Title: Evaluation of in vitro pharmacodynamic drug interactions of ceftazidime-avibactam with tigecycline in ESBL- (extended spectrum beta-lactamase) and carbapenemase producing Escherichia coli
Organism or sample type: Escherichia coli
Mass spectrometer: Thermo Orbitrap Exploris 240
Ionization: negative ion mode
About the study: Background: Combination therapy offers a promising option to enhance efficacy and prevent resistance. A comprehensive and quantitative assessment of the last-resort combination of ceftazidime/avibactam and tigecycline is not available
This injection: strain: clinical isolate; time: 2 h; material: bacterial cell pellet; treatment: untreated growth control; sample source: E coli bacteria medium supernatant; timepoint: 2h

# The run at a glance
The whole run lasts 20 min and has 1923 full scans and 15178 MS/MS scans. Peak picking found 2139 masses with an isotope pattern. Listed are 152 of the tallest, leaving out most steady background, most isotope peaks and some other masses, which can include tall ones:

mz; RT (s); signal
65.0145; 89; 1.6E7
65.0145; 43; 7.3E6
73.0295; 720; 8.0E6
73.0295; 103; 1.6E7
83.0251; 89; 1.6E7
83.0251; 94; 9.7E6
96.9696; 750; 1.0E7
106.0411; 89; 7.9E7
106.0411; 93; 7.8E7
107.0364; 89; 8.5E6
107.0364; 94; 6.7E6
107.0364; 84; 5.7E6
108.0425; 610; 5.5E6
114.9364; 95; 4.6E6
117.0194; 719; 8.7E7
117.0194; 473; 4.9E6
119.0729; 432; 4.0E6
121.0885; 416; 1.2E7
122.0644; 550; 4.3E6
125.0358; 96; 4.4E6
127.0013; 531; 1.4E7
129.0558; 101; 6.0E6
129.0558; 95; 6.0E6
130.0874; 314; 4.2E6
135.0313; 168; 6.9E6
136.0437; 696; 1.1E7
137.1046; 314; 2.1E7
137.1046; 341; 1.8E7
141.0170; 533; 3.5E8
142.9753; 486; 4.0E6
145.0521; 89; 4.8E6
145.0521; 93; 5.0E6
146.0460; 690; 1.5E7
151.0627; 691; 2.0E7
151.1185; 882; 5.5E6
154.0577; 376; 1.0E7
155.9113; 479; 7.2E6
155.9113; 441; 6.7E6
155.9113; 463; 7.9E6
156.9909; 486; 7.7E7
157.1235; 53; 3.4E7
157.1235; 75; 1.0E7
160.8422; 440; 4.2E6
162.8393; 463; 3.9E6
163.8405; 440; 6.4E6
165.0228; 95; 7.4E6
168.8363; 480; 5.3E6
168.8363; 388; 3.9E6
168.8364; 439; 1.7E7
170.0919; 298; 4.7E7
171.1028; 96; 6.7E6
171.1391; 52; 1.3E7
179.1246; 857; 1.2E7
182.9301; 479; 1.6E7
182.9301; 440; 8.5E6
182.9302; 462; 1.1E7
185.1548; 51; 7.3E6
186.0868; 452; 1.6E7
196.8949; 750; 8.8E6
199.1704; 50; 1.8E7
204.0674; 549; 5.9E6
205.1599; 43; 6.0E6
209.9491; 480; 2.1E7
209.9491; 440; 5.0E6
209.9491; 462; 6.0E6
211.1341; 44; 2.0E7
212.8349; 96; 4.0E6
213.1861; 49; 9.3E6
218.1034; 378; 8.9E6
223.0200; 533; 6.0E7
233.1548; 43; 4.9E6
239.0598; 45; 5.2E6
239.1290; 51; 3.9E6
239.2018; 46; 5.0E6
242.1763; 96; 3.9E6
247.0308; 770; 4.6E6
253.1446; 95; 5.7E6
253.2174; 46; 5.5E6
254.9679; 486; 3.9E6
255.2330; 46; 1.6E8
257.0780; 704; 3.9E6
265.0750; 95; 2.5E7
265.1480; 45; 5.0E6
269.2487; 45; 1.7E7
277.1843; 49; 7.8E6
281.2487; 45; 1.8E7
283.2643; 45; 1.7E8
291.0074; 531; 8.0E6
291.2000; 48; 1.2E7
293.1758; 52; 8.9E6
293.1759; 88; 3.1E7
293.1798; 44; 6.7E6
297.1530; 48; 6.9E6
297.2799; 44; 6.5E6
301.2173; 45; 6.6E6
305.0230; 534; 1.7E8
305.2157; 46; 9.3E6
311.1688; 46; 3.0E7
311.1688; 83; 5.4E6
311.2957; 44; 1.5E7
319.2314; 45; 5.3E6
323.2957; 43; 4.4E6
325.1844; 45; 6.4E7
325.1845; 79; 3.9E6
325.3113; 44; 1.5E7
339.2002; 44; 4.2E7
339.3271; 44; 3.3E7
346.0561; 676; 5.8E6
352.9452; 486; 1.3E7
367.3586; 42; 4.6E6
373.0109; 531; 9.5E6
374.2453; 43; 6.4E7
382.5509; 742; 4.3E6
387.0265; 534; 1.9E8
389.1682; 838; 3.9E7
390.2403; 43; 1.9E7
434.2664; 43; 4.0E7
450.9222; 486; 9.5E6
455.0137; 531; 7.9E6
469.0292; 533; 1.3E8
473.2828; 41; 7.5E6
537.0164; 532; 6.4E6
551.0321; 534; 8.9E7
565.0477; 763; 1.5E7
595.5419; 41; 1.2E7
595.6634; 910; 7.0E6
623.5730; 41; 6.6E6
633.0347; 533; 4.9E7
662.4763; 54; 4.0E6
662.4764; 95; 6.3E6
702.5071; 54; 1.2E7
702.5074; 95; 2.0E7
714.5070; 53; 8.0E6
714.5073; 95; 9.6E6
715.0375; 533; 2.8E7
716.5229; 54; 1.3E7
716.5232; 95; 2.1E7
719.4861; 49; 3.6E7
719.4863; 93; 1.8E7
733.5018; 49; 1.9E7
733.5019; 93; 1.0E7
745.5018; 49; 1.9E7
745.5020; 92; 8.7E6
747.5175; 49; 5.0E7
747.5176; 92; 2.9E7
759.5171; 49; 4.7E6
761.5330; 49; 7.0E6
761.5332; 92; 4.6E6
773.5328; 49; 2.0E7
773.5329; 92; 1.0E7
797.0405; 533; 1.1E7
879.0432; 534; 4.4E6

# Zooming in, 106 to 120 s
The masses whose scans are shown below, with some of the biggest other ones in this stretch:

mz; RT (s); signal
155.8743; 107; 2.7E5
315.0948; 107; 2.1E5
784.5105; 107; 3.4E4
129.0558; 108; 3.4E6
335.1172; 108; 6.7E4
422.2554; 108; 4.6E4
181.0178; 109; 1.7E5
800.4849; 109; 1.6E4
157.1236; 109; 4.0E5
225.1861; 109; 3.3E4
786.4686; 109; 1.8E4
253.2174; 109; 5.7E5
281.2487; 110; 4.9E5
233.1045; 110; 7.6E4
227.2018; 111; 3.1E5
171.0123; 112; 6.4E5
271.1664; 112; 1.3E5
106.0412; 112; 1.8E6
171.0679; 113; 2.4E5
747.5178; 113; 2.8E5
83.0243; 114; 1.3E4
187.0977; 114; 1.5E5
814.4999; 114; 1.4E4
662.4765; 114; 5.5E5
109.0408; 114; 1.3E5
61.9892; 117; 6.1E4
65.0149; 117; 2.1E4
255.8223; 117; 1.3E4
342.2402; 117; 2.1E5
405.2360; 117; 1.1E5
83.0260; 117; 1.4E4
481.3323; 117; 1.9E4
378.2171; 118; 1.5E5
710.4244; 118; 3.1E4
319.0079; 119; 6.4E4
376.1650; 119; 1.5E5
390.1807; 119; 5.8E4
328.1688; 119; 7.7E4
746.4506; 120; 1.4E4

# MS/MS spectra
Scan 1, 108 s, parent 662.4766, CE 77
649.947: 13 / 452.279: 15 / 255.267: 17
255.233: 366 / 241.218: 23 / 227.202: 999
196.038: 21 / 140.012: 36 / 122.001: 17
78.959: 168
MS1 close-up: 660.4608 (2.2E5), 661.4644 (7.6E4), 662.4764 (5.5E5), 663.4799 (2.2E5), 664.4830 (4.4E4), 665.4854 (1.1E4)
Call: Level 3: PE 14:0_16:0 | C35H70NO8P | [M-H]-.
Annotated peaks: 255.233 = C16H31O2-; 227.202 = C14H27O2-; 78.959 = O3P-

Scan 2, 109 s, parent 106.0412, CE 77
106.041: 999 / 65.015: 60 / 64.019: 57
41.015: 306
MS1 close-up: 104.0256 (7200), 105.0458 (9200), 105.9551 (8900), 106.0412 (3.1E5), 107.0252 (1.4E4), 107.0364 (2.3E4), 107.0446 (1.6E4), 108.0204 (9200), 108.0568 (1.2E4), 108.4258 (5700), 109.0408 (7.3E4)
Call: Ion C5H4N3-, likely [M-H]- of C5H5N3; structure open.
Annotated peaks: 106.041 = precursor; 65.015 = C3HN2- (loss of C2H3N); 64.019 = C4H2N- (loss of CH2N2)
Chance of each structure for C5H5N3 [M-H]-: 0.11 5-ethynyl-1H-imidazol-2-amine, C#Cc1cnc(N)[nH]1; 0.04 CC(CC#N)=NC#N (in silico); 0.85 something else

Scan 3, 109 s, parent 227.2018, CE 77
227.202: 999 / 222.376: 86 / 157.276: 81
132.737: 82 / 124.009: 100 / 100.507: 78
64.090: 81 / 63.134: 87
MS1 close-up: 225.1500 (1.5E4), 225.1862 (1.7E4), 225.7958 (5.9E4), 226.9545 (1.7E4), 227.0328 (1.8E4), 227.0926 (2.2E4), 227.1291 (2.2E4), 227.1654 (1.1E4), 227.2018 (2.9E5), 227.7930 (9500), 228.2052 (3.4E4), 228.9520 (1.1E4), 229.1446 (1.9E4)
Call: Ion formula probably C14H27O2-. A better scan would help confirm this.

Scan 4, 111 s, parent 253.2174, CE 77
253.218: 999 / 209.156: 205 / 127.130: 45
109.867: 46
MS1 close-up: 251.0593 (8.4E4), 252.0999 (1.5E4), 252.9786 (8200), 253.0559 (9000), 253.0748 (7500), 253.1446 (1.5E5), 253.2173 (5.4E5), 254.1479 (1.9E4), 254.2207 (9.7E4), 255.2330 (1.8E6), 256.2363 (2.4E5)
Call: Ion formula C16H29O2-; adduct and structure open. Possibly formed in the source.
Annotated peaks: 253.218 = precursor; 209.156 = C13H21O2- (loss of C3H8)

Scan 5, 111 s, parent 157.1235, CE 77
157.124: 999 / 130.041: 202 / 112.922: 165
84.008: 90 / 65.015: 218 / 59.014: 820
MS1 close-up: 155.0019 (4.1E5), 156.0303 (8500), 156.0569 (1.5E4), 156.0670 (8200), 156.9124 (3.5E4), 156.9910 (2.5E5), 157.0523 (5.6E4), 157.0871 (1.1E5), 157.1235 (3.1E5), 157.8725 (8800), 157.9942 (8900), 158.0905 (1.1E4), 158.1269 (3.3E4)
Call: Ion C9H17O2-, likely [M-H]- of C9H18O2; structure open.
Annotated peaks: 157.124 = precursor; 59.014 = C2H3O2- (loss of C7H14)
Chance of each structure for C9H18O2 [M-H]-: 0.33 3,5,5-trimethyl-hexanoic acid, CC(CC(=O)O)CC(C)(C)C; 0.03 Heptyl acetate, CCCCCCCOC(C)=O; 0.64 something else

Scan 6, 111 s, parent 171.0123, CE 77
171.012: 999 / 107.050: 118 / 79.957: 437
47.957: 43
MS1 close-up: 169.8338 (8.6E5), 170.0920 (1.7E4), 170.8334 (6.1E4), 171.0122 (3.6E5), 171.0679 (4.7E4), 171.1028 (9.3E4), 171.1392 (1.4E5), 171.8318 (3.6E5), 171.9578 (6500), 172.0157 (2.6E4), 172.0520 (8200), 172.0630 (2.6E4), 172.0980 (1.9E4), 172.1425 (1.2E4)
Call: [M-H]- of C7H8O3S; a weak lead is p-Toluenesulfonic acid, Cc1ccc(S(=O)(=O)O)cc1 or something close to it.
Annotated peaks: 171.012 = precursor; 107.050 = C7H7O- (loss of O2S)
Chance of each structure for C7H8O3S [M-H]-: 0.48 p-Toluenesulfonic acid, Cc1ccc(S(=O)(=O)O)cc1; 0.10 2-Methylbenzenesulfonic acid, Cc1ccccc1S(=O)(=O)O; 0.06 3-methylbenzenesulfonic acid, Cc1cccc(S(=O)(=O)O)c1; 0.36 something else

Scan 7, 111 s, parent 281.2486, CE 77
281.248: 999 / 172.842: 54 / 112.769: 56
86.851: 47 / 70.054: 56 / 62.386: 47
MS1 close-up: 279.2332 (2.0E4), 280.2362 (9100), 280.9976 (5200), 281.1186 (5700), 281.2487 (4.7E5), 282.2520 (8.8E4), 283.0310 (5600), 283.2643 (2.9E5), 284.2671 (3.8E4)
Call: Ion formula probably C18H33O2-. A better scan would help confirm this.

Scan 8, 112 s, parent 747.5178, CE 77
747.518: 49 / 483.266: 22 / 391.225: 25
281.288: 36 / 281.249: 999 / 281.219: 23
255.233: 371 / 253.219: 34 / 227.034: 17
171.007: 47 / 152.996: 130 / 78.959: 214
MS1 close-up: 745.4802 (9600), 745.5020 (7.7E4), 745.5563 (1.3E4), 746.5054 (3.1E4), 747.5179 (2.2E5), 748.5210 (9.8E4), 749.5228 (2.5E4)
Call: [M-H]- of PG 16:0_18:1, C40H77O10P (rule-based lipid annotation).
Annotated peaks: 747.518 = precursor; 281.249 = C18H33O2-; 255.233 = C16H31O2-; 171.007 = C3H8O6P-; 152.996 = C3H6O5P-; 78.959 = O3P-

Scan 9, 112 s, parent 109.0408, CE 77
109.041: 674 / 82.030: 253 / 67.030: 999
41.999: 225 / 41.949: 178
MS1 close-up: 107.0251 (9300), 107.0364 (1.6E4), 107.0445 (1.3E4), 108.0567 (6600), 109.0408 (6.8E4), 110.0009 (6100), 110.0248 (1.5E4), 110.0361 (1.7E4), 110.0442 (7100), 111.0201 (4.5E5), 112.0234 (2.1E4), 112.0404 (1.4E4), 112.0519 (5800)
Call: Ion C5H5N2O-, likely [M-H]- of C5H6N2O; structure open.
Annotated peaks: 109.041 = precursor; 82.030 = C4H4NO- (loss of HCN); 67.030 = C3H3N2- (loss of C2H2O); 41.999 = CNO- (loss of C4H5N)
Chance of each structure for C5H6N2O [M-H]-: 0.09 N-(1-cyanoethenyl)acetamide, C=C(C#N)NC(C)=O; 0.09 1-(1H-pyrazol-4-yl)ethanone, CC(=O)c1cn[nH]c1; 0.82 something else

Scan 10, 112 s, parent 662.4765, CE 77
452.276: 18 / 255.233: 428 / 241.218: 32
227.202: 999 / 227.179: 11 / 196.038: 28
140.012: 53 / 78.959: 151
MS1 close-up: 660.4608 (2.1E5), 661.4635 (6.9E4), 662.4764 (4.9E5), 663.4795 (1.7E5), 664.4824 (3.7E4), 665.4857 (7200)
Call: Fragments are those of a phosphatidylethanolamine. Mass fits PE 14:0_16:0, C35H70NO8P, as [M-H]-.
Annotated peaks: 255.233 = C16H31O2-; 227.202 = C14H27O2-; 140.012 = C2H7NO4P-; 78.959 = O3P-

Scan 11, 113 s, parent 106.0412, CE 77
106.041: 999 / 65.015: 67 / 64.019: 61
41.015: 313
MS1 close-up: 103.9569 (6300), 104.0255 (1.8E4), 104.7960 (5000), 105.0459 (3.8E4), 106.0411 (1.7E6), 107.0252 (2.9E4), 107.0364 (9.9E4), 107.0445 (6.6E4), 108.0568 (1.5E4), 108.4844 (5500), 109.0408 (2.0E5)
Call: Ion C5H4N3-, likely [M-H]- of C5H5N3; structure open.
Annotated peaks: 106.041 = precursor; 65.015 = C3HN2- (loss of C2H3N); 64.019 = C4H2N- (loss of CH2N2)
Chance of each structure for C5H5N3 [M-H]-: 0.11 5-ethynyl-1H-imidazol-2-amine, C#Cc1cnc(N)[nH]1; 0.04 CC(CC#N)=NC#N (in silico); 0.85 something else

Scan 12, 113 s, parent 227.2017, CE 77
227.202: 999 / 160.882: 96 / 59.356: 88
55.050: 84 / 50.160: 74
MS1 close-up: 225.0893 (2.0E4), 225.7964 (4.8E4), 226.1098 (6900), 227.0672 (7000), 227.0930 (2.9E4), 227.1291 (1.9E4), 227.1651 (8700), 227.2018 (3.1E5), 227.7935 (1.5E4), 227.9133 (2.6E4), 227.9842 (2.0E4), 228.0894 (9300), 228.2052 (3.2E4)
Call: Ion formula C14H27O2-; adduct and structure open. A better scan would help confirm this.

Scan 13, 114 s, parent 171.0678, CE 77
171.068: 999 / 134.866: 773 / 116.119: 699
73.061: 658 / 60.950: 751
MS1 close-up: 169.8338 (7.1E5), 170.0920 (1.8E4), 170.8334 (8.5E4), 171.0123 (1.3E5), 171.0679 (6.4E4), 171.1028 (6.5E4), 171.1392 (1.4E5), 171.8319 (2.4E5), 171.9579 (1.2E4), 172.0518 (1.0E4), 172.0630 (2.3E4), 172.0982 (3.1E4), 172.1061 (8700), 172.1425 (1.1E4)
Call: Ion formula probably C9H7N4-. A better scan would help confirm this. The spectrum may be mixed.

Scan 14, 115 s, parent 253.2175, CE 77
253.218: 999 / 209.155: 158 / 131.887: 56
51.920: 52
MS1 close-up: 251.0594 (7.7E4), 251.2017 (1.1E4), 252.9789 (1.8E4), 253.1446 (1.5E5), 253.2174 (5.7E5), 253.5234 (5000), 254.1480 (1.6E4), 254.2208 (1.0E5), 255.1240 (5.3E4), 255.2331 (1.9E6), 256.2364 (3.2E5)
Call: Ion formula C16H29O2-; adduct and structure open. Possibly formed in the source.
Annotated peaks: 253.218 = precursor; 209.155 = C13H21O2- (loss of C3H8)

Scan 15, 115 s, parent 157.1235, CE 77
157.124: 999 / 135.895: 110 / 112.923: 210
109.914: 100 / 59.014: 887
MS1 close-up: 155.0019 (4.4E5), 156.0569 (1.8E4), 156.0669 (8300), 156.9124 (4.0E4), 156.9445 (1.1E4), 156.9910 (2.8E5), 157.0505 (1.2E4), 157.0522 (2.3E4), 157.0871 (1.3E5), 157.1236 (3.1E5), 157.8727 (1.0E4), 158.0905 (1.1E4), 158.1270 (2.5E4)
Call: Ion C9H17O2-, likely [M-H]- of C9H18O2; structure open. The spectrum may be mixed.
Annotated peaks: 157.124 = precursor; 59.014 = C2H3O2- (loss of C7H14)
Chance of each structure for C9H18O2 [M-H]-: 0.28 Heptyl acetate, CCCCCCCOC(C)=O; 0.72 something else

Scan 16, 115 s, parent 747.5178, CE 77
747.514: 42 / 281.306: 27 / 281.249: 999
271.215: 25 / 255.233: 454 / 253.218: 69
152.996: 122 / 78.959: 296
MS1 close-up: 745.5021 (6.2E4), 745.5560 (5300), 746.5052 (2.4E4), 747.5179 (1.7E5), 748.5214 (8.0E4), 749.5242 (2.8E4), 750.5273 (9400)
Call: [M-H]- of PG 16:0_18:1, C40H77O10P (rule-based lipid annotation).
Annotated peaks: 747.514 = precursor; 281.249 = C18H33O2-; 255.233 = C16H31O2-; 253.218 = C16H29O2-; 152.996 = C3H6O5P-; 78.959 = O3P-

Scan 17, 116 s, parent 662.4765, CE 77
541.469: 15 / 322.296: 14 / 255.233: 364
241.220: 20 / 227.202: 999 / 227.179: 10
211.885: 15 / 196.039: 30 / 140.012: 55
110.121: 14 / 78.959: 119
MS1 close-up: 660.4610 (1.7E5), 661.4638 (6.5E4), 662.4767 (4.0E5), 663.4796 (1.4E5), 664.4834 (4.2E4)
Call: Level 3: PE 14:0_16:0 | C35H70NO8P | [M-H]-.
Annotated peaks: 255.233 = C16H31O2-; 227.202 = C14H27O2-; 140.012 = C2H7NO4P-; 78.959 = O3P-

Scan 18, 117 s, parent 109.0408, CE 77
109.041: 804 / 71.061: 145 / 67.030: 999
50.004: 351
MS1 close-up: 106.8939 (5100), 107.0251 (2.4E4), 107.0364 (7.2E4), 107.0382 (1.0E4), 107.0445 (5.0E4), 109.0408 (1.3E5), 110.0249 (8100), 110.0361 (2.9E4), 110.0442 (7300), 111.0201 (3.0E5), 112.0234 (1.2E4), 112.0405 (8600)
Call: Ion C5H5N2O-, likely [M-H]- of C5H6N2O; structure open.
Annotated peaks: 109.041 = precursor; 67.030 = C3H3N2- (loss of C2H2O); 50.004 = C3N- (loss of C2H5NO)

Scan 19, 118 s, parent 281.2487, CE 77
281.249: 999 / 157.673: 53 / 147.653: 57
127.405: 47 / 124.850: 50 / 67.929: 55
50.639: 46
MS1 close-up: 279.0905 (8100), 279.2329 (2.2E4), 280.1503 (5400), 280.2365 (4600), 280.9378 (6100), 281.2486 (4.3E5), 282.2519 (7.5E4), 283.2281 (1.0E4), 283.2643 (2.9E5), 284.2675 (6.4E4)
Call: Ion formula probably C18H33O2-. A better scan would help confirm this.

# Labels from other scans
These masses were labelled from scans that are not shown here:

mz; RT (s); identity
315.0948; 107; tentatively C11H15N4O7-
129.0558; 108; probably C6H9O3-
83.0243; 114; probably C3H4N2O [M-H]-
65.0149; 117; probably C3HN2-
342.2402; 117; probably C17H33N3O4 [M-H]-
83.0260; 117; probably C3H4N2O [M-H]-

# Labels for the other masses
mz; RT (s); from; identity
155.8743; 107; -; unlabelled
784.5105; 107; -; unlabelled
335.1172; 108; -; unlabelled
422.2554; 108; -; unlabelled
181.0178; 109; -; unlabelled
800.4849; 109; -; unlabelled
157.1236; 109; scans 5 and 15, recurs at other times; probably C9H18O2 [M-H]- (perhaps background, or a peak's tail)
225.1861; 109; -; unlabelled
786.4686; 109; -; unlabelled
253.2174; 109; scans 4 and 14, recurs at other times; C16H29O2- (perhaps background, or a peak's tail)
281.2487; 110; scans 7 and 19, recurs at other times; tentatively C18H33O2- (perhaps background, or a peak's tail)
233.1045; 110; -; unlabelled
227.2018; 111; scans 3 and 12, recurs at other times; tentatively C14H27O2- (perhaps background, or a peak's tail)
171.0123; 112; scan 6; tentatively p-Toluenesulfonic acid or an isomer, C7H8O3S [M-H]-, usually a lab contaminant
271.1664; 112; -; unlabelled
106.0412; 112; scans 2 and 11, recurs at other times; probably C5H5N3 [M-H]- (perhaps background, or a peak's tail)
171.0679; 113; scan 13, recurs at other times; tentatively C9H7N4- (the spectrum may be mixed) (perhaps background, or a peak's tail)
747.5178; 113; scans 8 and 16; PG 16:0_18:1 or its isomer BMP, C40H77O10P [M-H]-
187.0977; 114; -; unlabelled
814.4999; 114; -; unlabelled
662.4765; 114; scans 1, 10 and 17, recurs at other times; PE 14:0_16:0, C35H70NO8P [M-H]- (perhaps background, or a peak's tail)
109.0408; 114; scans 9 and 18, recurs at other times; probably C5H6N2O [M-H]- (perhaps background, or a peak's tail)
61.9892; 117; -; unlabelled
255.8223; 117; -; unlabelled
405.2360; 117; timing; probably [M+NO3]- of the molecule that gives 342.2402 (C17H33N3O4)
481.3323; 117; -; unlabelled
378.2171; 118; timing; probably [M+Cl]- of the molecule that gives 342.2402 (C17H33N3O4)
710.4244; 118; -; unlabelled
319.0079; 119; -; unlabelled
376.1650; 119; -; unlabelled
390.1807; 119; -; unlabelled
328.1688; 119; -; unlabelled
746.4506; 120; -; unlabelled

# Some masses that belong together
- At 117 s, 3 masses probably come from one molecule, C17H33N3O4: 342.2402 [M-H]-, 378.2171 [M+Cl]- and 405.2360 [M+NO3]-.